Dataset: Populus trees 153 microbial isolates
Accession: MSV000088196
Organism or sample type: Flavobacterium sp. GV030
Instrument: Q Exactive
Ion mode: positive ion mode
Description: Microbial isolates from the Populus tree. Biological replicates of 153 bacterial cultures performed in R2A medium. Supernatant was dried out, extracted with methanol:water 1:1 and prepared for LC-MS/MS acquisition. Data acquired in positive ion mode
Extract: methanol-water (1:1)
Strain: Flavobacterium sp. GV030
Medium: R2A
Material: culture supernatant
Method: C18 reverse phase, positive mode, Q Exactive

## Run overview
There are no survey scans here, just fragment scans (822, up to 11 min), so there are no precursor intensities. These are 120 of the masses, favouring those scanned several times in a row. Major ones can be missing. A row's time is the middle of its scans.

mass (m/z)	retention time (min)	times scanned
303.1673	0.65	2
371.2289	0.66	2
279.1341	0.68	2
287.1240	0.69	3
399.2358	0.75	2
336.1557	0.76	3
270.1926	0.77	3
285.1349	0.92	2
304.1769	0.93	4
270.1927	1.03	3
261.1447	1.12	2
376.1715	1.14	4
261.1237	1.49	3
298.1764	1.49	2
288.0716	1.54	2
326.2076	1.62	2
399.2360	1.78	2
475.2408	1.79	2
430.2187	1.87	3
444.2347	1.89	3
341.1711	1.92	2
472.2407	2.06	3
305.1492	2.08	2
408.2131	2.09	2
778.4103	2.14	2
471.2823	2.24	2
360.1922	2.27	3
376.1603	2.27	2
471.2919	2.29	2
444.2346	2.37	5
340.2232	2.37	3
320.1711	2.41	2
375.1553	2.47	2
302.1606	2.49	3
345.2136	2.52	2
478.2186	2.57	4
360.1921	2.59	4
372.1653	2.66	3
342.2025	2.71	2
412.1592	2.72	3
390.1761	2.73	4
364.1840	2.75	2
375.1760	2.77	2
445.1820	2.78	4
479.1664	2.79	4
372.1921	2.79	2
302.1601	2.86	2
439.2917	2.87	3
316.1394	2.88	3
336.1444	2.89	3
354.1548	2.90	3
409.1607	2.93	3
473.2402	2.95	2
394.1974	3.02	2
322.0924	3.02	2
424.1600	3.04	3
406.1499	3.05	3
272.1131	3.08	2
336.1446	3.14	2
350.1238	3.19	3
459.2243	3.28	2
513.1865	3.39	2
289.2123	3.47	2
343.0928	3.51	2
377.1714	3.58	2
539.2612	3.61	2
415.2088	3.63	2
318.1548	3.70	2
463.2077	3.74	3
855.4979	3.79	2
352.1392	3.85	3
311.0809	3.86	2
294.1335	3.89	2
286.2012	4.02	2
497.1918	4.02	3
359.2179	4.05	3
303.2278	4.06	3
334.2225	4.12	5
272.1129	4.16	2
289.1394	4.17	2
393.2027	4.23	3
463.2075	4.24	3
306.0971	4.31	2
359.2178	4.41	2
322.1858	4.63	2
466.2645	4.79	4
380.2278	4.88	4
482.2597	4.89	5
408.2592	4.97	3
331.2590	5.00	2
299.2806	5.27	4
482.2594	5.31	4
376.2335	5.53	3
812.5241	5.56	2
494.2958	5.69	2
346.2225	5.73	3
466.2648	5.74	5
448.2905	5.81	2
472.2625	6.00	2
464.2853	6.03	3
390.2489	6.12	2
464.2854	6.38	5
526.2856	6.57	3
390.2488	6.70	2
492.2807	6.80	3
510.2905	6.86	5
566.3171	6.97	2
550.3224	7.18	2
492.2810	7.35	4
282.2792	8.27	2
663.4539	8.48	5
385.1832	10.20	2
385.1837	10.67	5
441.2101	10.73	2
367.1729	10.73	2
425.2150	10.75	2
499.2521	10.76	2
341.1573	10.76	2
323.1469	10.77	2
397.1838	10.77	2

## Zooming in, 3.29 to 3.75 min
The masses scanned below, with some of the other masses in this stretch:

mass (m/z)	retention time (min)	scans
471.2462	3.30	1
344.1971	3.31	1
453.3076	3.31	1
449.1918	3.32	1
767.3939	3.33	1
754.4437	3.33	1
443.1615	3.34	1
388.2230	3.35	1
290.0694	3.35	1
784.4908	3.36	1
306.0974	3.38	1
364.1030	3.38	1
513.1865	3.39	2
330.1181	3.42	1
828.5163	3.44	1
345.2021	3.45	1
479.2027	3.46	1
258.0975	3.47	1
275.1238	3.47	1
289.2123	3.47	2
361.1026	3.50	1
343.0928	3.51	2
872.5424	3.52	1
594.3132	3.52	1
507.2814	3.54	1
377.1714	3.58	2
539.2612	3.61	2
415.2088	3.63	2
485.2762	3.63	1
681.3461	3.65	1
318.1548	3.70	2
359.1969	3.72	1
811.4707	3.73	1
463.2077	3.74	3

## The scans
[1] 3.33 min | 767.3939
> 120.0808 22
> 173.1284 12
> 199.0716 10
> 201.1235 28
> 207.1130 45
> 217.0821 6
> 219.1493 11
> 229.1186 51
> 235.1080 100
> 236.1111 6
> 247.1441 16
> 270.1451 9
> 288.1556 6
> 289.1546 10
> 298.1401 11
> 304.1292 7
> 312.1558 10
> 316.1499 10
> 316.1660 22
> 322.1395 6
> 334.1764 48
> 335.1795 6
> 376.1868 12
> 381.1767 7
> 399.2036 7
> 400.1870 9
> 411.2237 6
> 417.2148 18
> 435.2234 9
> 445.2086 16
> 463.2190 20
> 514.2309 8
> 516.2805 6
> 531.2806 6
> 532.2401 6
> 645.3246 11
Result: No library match. No confident formula. Low-mass fragments fit 173.1284 C8H17N2O2+, 120.0808 C8H10N+. Commonly read as 120.0808 (phenylalanine immonium), though other structures fit.

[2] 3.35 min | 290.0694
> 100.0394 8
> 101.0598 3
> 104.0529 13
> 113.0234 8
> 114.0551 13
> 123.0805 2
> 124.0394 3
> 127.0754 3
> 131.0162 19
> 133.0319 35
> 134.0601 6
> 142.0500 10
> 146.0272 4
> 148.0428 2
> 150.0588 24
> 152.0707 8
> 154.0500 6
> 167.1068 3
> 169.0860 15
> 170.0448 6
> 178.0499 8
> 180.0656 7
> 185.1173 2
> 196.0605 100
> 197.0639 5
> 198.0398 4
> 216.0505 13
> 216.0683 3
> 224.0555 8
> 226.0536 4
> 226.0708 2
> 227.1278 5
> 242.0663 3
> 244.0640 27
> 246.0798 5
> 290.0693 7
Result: Likely formula C11H15NO6S ([M+H]+, ion C11H16NO6S+). Class: Carboxylic acids and derivatives.
Annotated peaks: m/z 100.0394 C4H6NO2+ (C7H10O4S lost) | m/z 104.0529 C4H10NS+ (C7H6O6 lost) | m/z 113.0234 C5H5O3+ (C6H11NO3S lost) | m/z 114.0551 C5H8NO2+ (C6H8O4S lost) | m/z 131.0162 C5H7O2S+ (C6H9NO4 lost) | m/z 133.0319 C5H9O2S+ (C6H7NO4 lost) | m/z 134.0601 C8H8NO+ (C3H8O5S lost) | m/z 142.0500 C6H8NO3+ (C5H8O3S lost) | m/z 150.0588 C5H12NO2S+ (C6H4O4 lost) | m/z 152.0707 C8H10NO2+ (C3H6O4S lost) | m/z 154.0500 C7H8NO3+ (C4H8O3S lost) | m/z 169.0860 C9H13O3+ (C2H3NO3S lost) | m/z 170.0448 C7H8NO4+ (C4H8O2S lost) | m/z 178.0499 C9H8NO3+ | m/z 180.0656 C9H10NO3+ (C2H6O3S lost) | m/z 196.0605 C9H10NO4+ (C2H6O2S lost) | m/z 198.0398 C8H8NO5+ (C3H8OS lost) | m/z 216.0505 C8H10NO6+ (C3H6S lost) | m/z 224.0555 C10H10NO5+ | m/z 226.0536 C10H12NO3S+ (CH2O2 + H2O lost) | m/z 244.0640 C10H14NO4S+ (CH2O2 lost) | m/z 246.0798 C10H16NO4S+ (CO2 lost) | m/z 290.0693 C11H16NO6S+ precursor

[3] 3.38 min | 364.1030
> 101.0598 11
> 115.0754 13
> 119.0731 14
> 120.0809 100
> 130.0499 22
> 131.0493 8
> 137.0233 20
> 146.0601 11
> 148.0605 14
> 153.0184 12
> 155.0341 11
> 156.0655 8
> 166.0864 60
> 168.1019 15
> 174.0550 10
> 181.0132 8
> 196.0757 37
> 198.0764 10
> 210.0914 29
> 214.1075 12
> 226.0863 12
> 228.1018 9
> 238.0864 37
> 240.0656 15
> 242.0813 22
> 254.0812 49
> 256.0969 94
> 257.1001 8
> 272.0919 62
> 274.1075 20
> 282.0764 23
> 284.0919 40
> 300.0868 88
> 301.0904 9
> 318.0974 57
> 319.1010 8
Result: The ion is C17H18NO8+. Class: Carboxylic acids and derivatives.
Annotated peaks: m/z 101.0598 C5H9O2+ | m/z 115.0754 C6H11O2+ | m/z 119.0731 C8H9N+• | m/z 120.0809 C8H10N+ | m/z 130.0499 C5H8NO3+ | m/z 131.0493 C9H7O+ | m/z 137.0233 C7H5O3+ | m/z 146.0601 C9H8NO+ | m/z 148.0605 C5H10NO4+ | m/z 153.0184 C7H5O4+ | m/z 155.0341 C7H7O4+ | m/z 156.0655 C7H10NO3+ | m/z 166.0864 C9H12NO2+ (C8H6O6 lost) | m/z 168.1019 C9H14NO2+ (C8H4O6 lost) | m/z 174.0550 C10H8NO2+ (C7H10O6 lost) | m/z 181.0132 C8H5O5+ (C9H13NO3 lost) | m/z 196.0757 C13H10NO+ (C4H8O7 lost) | m/z 198.0764 C9H12NO4+ (C8H6O4 lost) | m/z 210.0914 C14H12NO+ (C3H6O7 lost) | m/z 226.0863 C14H12NO2+ (C3H6O6 lost) | m/z 228.1018 C14H14NO2+ (C3H4O6 lost) | m/z 238.0864 C15H12NO2+ (C2H6O6 lost) | m/z 240.0656 C14H10NO3+ (C3H8O5 lost) | m/z 242.0813 C14H12NO3+ (C3H6O5 lost) | m/z 254.0812 C15H12NO3+ (C2H6O5 lost) | m/z 256.0969 C15H14NO3+ (C2H4O5 lost) | m/z 272.0919 C15H14NO4+ (C2H4O4 lost) | m/z 274.1075 C15H16NO4+ (C2H2O4 lost) | m/z 282.0764 C16H12NO4+ | m/z 284.0919 C16H14NO4+ (CH4O4 lost) | m/z 300.0868 C16H14NO5+ (CH2O2 + H2O lost) | m/z 318.0974 C16H16NO6+ (CH2O2 lost)

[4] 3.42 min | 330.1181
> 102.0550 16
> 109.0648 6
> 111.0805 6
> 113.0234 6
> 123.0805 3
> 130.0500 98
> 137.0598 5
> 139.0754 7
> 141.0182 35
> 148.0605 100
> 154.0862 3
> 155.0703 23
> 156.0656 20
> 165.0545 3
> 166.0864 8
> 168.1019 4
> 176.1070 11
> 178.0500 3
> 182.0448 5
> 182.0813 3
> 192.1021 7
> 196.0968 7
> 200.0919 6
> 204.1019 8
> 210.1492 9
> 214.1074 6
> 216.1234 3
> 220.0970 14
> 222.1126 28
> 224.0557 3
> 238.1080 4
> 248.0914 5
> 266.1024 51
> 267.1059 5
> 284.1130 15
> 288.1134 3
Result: Likely formula C14H19NO8 ([M+H]+, ion C14H20NO8+). Class: Carboxylic acids and derivatives.
Annotated peaks: m/z 102.0550 C4H8NO2+ | m/z 109.0648 C7H9O+ | m/z 111.0805 C7H11O+ | m/z 113.0234 C5H5O3+ | m/z 130.0500 C5H8NO3+ | m/z 137.0598 C8H9O2+ (C6H11NO6 lost) | m/z 139.0754 C8H11O2+ (C6H9NO6 lost) | m/z 141.0182 C6H5O4+ (C8H15NO4 lost) | m/z 148.0605 C5H10NO4+ (C9H10O4 lost) | m/z 155.0703 C8H11O3+ (C6H9NO5 lost) | m/z 156.0656 C7H10NO3+ (C7H10O5 lost) | m/z 166.0864 C9H12NO2+ (C5H8O6 lost) | m/z 176.1070 C11H14NO+ (C3H6O7 lost) | m/z 182.0448 C8H8NO4+ (C6H12O4 lost) | m/z 192.1021 C11H14NO2+ (C3H6O6 lost) | m/z 196.0968 C10H14NO3+ (C4H6O5 lost) | m/z 200.0919 C9H14NO4+ (C5H6O4 lost) | m/z 204.1019 C12H14NO2+ (C2H6O6 lost) | m/z 214.1074 C10H16NO4+ (C4H4O4 lost) | m/z 220.0970 C12H14NO3+ (C2H6O5 lost) | m/z 222.1126 C12H16NO3+ (C2H4O5 lost) | m/z 248.0914 C13H14NO4+ | m/z 266.1024 C13H16NO5+ (CH2O2 + H2O lost) | m/z 284.1130 C13H18NO6+ (CH2O2 lost)

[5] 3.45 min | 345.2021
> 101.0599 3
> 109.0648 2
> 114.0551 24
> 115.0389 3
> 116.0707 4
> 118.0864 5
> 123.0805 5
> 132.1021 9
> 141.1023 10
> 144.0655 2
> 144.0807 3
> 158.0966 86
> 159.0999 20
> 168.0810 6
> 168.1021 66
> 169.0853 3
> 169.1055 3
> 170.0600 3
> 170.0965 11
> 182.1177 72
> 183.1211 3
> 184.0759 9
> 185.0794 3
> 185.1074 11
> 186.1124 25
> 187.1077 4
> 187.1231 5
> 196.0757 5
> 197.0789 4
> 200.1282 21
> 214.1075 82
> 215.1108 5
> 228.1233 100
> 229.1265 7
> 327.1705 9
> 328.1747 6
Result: Likely formula C16H28N2O6 ([M+H]+, ion C16H29N2O6+).
Annotated peaks: m/z 114.0551 C5H8NO2+ | m/z 116.0707 C5H10NO2+ | m/z 118.0864 C5H12NO2+ | m/z 123.0805 C8H11O+ | m/z 132.1021 C6H14NO2+ | m/z 141.1023 C7H13N2O+ | m/z 158.0966 C11H12N+ | m/z 168.0810 C12H10N+ | m/z 168.1021 C9H14NO2+ (C7H15NO4 lost) | m/z 170.0965 C12H12N+ | m/z 182.1177 C10H16NO2+ (C6H13NO4 lost) | m/z 184.0759 C12H10NO+ | m/z 185.1074 C12H13N2+ | m/z 186.1124 C9H16NO3+ (C7H13NO3 lost) | m/z 187.1231 C12H15N2+ | m/z 200.1282 C10H18NO3+ (C6H11NO3 lost) | m/z 214.1075 C10H16NO4+ (C6H13NO2 lost) | m/z 228.1233 C11H18NO4+ (C5H11NO2 lost) | m/z 328.1747 C16H26NO6+ (NH3 lost)

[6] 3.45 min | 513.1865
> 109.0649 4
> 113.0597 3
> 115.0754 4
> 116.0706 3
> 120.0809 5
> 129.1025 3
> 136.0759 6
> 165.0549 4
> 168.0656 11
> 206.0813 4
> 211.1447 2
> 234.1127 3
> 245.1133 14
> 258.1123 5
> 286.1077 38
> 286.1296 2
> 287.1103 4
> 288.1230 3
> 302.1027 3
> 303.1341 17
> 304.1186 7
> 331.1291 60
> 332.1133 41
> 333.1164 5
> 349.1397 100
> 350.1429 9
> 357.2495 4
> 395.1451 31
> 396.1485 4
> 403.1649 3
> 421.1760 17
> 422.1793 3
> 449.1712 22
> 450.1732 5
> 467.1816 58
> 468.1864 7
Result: Likely formula C26H28N2O9 ([M+H]+, ion C26H29N2O9+). Class: Carboxylic acids and derivatives.
Annotated peaks: m/z 120.0809 C8H10N+ | m/z 136.0759 C8H10NO+ | m/z 168.0656 C8H10NO3+ | m/z 206.0813 C11H12NO3+ | m/z 245.1133 C10H17N2O5+ | m/z 258.1123 C15H16NO3+ | m/z 286.1077 C16H16NO4+ | m/z 303.1341 C16H19N2O4+ | m/z 304.1186 C16H18NO5+ | m/z 331.1291 C17H19N2O5+ (C9H10O4 lost) | m/z 332.1133 C17H18NO6+ (C9H11NO3 lost) | m/z 349.1397 C17H21N2O6+ (C9H8O3 lost) | m/z 395.1451 C18H23N2O8+ (C8H6O lost) | m/z 421.1760 C24H25N2O5+ (C2H4O4 lost) | m/z 449.1712 C25H25N2O6+ (CH2O2 + H2O lost) | m/z 467.1816 C25H27N2O7+ (CH2O2 lost)

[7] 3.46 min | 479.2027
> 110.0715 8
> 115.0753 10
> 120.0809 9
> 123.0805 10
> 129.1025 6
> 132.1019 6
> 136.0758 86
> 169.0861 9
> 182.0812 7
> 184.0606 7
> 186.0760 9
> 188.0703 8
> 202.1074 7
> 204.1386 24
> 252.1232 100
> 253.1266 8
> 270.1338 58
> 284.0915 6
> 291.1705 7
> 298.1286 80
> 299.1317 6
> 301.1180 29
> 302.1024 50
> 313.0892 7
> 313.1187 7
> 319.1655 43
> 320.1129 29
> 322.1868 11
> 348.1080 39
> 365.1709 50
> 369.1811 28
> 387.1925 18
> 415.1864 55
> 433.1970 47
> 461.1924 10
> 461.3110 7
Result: Likely formula C23H30N2O9 ([M+H]+, ion C23H31N2O9+). Class: Carboxylic acids and derivatives.
Annotated peaks: m/z 115.0753 C6H11O2+ | m/z 120.0809 C8H10N+ | m/z 123.0805 C8H11O+ | m/z 129.1025 C6H13N2O+ | m/z 132.1019 C6H14NO2+ | m/z 136.0758 C8H10NO+ | m/z 169.0861 C9H13O3+ | m/z 182.0812 C9H12NO3+ | m/z 184.0606 C8H10NO4+ | m/z 186.0760 C8H12NO4+ | m/z 188.0703 C11H10NO2+ | m/z 202.1074 C9H16NO4+ | m/z 204.1386 C13H18NO+ | m/z 252.1232 C13H18NO4+ | m/z 270.1338 C13H20NO5+ | m/z 284.0915 C16H14NO4+ (C7H17NO5 lost) | m/z 291.1705 C16H23N2O3+ (C7H8O6 lost) | m/z 298.1286 C14H20NO6+ (C9H11NO3 lost) | m/z 301.1180 C16H17N2O4+ (C7H14O5 lost) | m/z 302.1024 C16H16NO5+ (C7H15NO4 lost) | m/z 313.1187 C17H17N2O4+ (C6H14O5 lost) | m/z 319.1655 C17H23N2O4+ (C6H8O5 lost) | m/z 320.1129 C16H18NO6+ (C7H13NO3 lost) | m/z 348.1080 C17H18NO7+ (C6H13NO2 lost) | m/z 365.1709 C18H25N2O6+ (C5H6O3 lost) | m/z 369.1811 C21H25N2O4+ (C2H6O5 lost) | m/z 387.1925 C21H27N2O5+ (C2H4O4 lost) | m/z 415.1864 C22H27N2O6+ (CH2O2 + H2O lost) | m/z 433.1970 C22H29N2O7+ (CH2O2 lost) | m/z 461.1924 C23H29N2O8+ (H2O lost)

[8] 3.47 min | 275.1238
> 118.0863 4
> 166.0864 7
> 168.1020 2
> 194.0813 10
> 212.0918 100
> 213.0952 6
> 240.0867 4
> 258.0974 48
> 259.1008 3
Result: Likely formula C11H15NO6 ([M+NH4]+, ion C11H19N2O6+). Class: Carboxylic acids and derivatives.
Annotated peaks: m/z 118.0863 C5H12NO2+ (C6H7NO4 lost) | m/z 166.0864 C9H12NO2+ (C2H7NO4 lost) | m/z 194.0813 C10H12NO3+ | m/z 212.0918 C10H14NO4+ (CH5NO2 lost) | m/z 258.0974 C11H16NO6+ (NH3 lost)
Chance of each structure for C11H15NO6 [M+NH4]+: CC(C)C(NC(=O)C(O)=CC=CC(=O)O)C(=O)O (in silico), p=0.12 | something else, p=0.88

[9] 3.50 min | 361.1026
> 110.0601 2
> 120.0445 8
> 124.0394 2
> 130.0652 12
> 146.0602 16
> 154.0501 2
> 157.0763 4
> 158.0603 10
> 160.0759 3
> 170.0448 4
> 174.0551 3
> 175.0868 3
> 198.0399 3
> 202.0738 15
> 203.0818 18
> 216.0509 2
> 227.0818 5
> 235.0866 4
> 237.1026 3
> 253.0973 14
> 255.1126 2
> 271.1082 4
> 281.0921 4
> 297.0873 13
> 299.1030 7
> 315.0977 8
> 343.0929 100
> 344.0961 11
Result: Likely formula C17H16N2O7 ([M+H]+, ion C17H17N2O7+).
Annotated peaks: m/z 120.0445 C7H6NO+ | m/z 130.0652 C9H8N+ | m/z 146.0602 C9H8NO+ | m/z 158.0603 C10H8NO+ | m/z 170.0448 C7H8NO4+ (C10H9NO3 lost) | m/z 202.0738 C11H10N2O2+• | m/z 203.0818 C11H11N2O2+ (C6H6O5 lost) | m/z 227.0818 C13H11N2O2+ (C4H6O5 lost) | m/z 253.0973 C15H13N2O2+ (C2H4O5 lost) | m/z 297.0873 C16H13N2O4+ (CH2O2 + H2O lost) | m/z 299.1030 C16H15N2O4+ (CH2O3 lost) | m/z 315.0977 C16H15N2O5+ (CH2O2 lost) | m/z 343.0929 C17H15N2O6+ (H2O lost)

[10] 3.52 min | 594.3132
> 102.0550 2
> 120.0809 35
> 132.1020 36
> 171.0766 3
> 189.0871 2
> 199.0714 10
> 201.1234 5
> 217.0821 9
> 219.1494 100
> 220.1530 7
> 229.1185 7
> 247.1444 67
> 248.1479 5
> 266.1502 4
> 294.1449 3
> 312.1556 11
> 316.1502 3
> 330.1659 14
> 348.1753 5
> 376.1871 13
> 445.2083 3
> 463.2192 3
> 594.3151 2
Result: Likely formula C28H43N5O9 ([M+H]+, ion C28H44N5O9+).
Annotated peaks: m/z 120.0809 C8H10N+ | m/z 132.1020 C6H14NO2+ | m/z 199.0714 C8H11N2O4+ | m/z 201.1234 C9H17N2O3+ | m/z 217.0821 C8H13N2O5+ | m/z 219.1494 C13H19N2O+ | m/z 229.1185 C10H17N2O4+ | m/z 247.1444 C14H19N2O2+ | m/z 266.1502 C13H20N3O3+ | m/z 312.1556 C14H22N3O5+ | m/z 330.1659 C14H24N3O6+ | m/z 376.1871 C19H26N3O5+ | m/z 594.3151 C28H44N5O9+ precursor

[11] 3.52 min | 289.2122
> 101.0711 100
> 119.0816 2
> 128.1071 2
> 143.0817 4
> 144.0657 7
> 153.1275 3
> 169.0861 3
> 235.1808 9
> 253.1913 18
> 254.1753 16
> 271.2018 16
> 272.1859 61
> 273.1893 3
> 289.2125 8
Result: Likely formula C14H28N2O4 ([M+H]+, ion C14H29N2O4+).
Annotated peaks: m/z 101.0711 C4H9N2O+ (C10H20O3 lost) | m/z 144.0657 C6H10NO3+ (C8H19NO lost) | m/z 235.1808 C14H23N2O+ (3 H2O lost) | m/z 253.1913 C14H25N2O2+ (2 H2O lost) | m/z 254.1753 C14H24NO3+ (H2O + NH3 lost) | m/z 271.2018 C14H27N2O3+ (H2O lost) | m/z 272.1859 C14H26NO4+ (NH3 lost) | m/z 289.2125 C14H29N2O4+ precursor
Chance of each structure for C14H28N2O4 [M+H]+: CCCCCCCC(O)CC(=O)NC(CCN)C(=O)O (in silico), p=0.17 | something else, p=0.83

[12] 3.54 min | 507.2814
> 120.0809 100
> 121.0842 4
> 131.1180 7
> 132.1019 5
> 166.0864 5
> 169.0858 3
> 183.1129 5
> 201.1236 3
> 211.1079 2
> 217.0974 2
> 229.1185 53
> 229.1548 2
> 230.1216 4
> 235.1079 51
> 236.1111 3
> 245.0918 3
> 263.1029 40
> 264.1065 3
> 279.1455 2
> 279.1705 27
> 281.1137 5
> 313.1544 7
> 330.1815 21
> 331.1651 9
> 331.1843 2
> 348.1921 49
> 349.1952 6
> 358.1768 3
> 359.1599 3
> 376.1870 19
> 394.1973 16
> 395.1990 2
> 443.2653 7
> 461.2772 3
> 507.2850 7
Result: Likely formula C25H38N4O7 ([M+H]+, ion C25H39N4O7+). Class: Polypeptides.
Annotated peaks: m/z 120.0809 C8H10N+ | m/z 131.1180 C6H15N2O+ | m/z 132.1019 C6H14NO2+ | m/z 166.0864 C9H12NO2+ | m/z 183.1129 C9H15N2O2+ | m/z 229.1185 C10H17N2O4+ | m/z 235.1079 C12H15N2O3+ | m/z 263.1029 C13H15N2O4+ | m/z 279.1705 C15H23N2O3+ | m/z 281.1137 C13H17N2O5+ | m/z 313.1544 C18H21N2O3+ (C7H18N2O4 lost) | m/z 330.1815 C18H24N3O3+ (C7H15NO4 lost) | m/z 331.1651 C18H23N2O4+ (C7H16N2O3 lost) | m/z 348.1921 C18H26N3O4+ (C7H13NO3 lost) | m/z 376.1870 C19H26N3O5+ (C6H13NO2 lost) | m/z 394.1973 C19H28N3O6+ (C6H11NO lost) | m/z 443.2653 C24H35N4O4+ (CH2O2 + H2O lost) | m/z 507.2850 C25H39N4O7+ precursor

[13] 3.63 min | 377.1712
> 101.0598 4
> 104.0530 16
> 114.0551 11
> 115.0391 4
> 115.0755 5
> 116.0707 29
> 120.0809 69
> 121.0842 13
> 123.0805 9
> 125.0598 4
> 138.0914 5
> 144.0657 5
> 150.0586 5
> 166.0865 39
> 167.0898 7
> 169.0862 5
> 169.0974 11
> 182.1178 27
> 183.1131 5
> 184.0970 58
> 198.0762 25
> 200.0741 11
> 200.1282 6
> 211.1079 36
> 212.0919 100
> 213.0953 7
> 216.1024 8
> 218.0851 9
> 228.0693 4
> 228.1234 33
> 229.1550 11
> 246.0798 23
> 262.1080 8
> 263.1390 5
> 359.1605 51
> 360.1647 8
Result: Likely formula C19H24N2O6 ([M+H]+, ion C19H25N2O6+).
Annotated peaks: m/z 101.0598 C5H9O2+ | m/z 114.0551 C5H8NO2+ | m/z 115.0755 C6H11O2+ | m/z 116.0707 C5H10NO2+ | m/z 120.0809 C8H10N+ | m/z 123.0805 C8H11O+ | m/z 125.0598 C7H9O2+ | m/z 138.0914 C8H12NO+ | m/z 144.0657 C6H10NO3+ | m/z 166.0865 C9H12NO2+ | m/z 169.0862 C9H13O3+ | m/z 169.0974 C8H13N2O2+ | m/z 182.1178 C10H16NO2+ (C9H9NO4 lost) | m/z 183.1131 C9H15N2O2+ (C10H10O4 lost) | m/z 184.0970 C9H14NO3+ (C10H11NO3 lost) | m/z 198.0762 C9H12NO4+ (C10H13NO2 lost) | m/z 200.1282 C10H18NO3+ (C9H7NO3 lost) | m/z 211.1079 C10H15N2O3+ (C9H10O3 lost) | m/z 212.0919 C10H14NO4+ (C9H11NO2 lost) | m/z 216.1024 C13H14NO2+ (C6H11NO4 lost) | m/z 228.1234 C11H18NO4+ (C8H7NO2 lost) | m/z 229.1550 C11H21N2O3+ (C8H4O3 lost) | m/z 246.0798 C16H10N2O+• | m/z 262.1080 C14H16NO4+ (C5H9NO2 lost) | m/z 263.1390 C14H19N2O3+ (C5H6O3 lost) | m/z 359.1605 C19H23N2O5+ (H2O lost)

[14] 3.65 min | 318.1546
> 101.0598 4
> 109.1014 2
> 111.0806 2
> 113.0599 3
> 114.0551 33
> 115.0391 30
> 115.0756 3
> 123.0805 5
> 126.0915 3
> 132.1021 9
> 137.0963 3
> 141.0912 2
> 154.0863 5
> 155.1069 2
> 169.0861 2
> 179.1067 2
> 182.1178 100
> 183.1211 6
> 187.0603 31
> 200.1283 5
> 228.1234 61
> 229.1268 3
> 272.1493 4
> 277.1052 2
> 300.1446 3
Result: Likely formula C14H23NO7 ([M+H]+, ion C14H24NO7+). Class: Carboxylic acids and derivatives.
Annotated peaks: m/z 114.0551 C5H8NO2+ | m/z 115.0391 C5H7O3+ | m/z 123.0805 C8H11O+ (C6H13NO6 lost) | m/z 132.1021 C6H14NO2+ (C8H10O5 lost) | m/z 154.0863 C8H12NO2+ (C6H12O5 lost) | m/z 182.1178 C10H16NO2+ (C4H8O5 lost) | m/z 187.0603 C8H11O5+ (C6H13NO2 lost) | m/z 200.1283 C10H18NO3+ (C4H6O4 lost) | m/z 228.1234 C11H18NO4+ (C3H6O3 lost) | m/z 272.1493 C13H22NO5+ (CH2O2 lost)

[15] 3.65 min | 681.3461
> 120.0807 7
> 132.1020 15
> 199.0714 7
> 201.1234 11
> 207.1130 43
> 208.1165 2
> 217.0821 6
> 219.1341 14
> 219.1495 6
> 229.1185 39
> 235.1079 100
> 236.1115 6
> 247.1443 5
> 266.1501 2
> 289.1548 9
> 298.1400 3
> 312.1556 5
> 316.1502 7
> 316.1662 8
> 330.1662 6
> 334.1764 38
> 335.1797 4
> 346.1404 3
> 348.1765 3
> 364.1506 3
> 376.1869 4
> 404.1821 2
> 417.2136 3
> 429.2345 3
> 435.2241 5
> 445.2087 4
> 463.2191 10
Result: Likely formula C31H48N6O11 ([M+H]+, ion C31H49N6O11+).
Annotated peaks: m/z 120.0807 C8H10N+ | m/z 132.1020 C6H14NO2+ | m/z 199.0714 C8H11N2O4+ | m/z 201.1234 C9H17N2O3+ | m/z 207.1130 C11H15N2O2+ | m/z 217.0821 C8H13N2O5+ | m/z 219.1341 C9H19N2O4+ | m/z 219.1495 C13H19N2O+ | m/z 229.1185 C10H17N2O4+ | m/z 235.1079 C12H15N2O3+ | m/z 247.1443 C14H19N2O2+ | m/z 289.1548 C16H21N2O3+ | m/z 312.1556 C14H22N3O5+ | m/z 316.1502 C13H22N3O6+ | m/z 316.1662 C17H22N3O3+ | m/z 330.1662 C14H24N3O6+ | m/z 334.1764 C17H24N3O4+

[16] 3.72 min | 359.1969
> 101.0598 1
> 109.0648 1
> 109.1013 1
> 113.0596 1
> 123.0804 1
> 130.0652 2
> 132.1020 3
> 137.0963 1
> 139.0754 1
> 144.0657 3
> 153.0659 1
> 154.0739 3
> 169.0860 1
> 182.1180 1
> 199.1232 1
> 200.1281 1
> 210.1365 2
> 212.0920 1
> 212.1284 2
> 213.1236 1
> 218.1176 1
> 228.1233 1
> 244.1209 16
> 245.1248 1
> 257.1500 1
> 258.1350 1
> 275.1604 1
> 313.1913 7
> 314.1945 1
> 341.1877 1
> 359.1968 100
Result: Likely formula C20H26N2O4 ([M+H]+, ion C20H27N2O4+).
Annotated peaks: m/z 109.0648 C7H9O+ | m/z 123.0804 C8H11O+ | m/z 130.0652 C9H8N+ | m/z 132.1020 C6H14NO2+ | m/z 137.0963 C9H13O+ | m/z 144.0657 C6H10NO3+ | m/z 153.0659 C7H9N2O2+ | m/z 154.0739 C7H10N2O2+• | m/z 182.1180 C10H16NO2+ (C10H11NO2 lost) | m/z 199.1232 C13H15N2+ (C7H12O4 lost) | m/z 200.1281 C10H18NO3+ (C10H9NO lost) | m/z 210.1365 C11H18N2O2+• | m/z 212.1284 C11H18NO3+ (C9H9NO lost) | m/z 228.1233 C11H18NO4+ (C9H9N lost) | m/z 244.1209 C14H16N2O2+• | m/z 257.1500 C12H21N2O4+ (C8H6 lost) | m/z 313.1913 C19H25N2O2+ (CH2O2 lost) | m/z 359.1968 C20H27N2O4+ precursor

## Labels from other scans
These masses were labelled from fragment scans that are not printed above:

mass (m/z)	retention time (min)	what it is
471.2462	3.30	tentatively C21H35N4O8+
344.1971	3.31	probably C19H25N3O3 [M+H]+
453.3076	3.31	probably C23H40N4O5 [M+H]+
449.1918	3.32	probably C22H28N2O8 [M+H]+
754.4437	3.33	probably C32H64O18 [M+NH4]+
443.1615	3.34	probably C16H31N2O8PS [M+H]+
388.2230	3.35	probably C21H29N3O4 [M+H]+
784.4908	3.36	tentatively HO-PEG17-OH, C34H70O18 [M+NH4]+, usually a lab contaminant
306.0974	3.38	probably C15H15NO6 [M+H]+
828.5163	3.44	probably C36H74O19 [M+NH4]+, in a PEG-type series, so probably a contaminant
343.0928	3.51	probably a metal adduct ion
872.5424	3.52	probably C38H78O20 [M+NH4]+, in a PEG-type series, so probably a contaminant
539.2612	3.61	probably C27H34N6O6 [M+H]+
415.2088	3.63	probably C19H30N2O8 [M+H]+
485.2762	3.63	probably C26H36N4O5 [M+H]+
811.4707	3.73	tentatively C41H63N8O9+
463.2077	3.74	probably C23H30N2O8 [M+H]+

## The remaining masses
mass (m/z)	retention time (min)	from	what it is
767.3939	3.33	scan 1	unknown
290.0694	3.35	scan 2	probably C11H15NO6S [M+H]+
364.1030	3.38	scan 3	C17H18NO8+
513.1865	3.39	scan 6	probably C26H28N2O9 [M+H]+
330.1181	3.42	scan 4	probably C14H19NO8 [M+H]+
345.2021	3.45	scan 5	probably C16H28N2O6 [M+H]+
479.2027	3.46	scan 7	probably C23H30N2O9 [M+H]+
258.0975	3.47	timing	probably [M+H]+ of the molecule that gives 275.1238 (C11H15NO6)
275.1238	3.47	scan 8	probably C11H15NO6 [M+NH4]+
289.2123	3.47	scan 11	probably C14H28N2O4 [M+H]+
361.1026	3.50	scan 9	probably C17H16N2O7 [M+H]+
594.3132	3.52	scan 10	probably C28H43N5O9 [M+H]+
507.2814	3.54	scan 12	probably C25H38N4O7 [M+H]+
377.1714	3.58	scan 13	probably C19H24N2O6 [M+H]+
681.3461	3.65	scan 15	probably C31H48N6O11 [M+H]+
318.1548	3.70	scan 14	probably C14H23NO7 [M+H]+
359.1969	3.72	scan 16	probably C20H26N2O4 [M+H]+

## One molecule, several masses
- At 3.47 min, 2 masses probably come from one molecule, C11H15NO6: 275.1238 [M+NH4]+ and 258.0975 [M+H]+.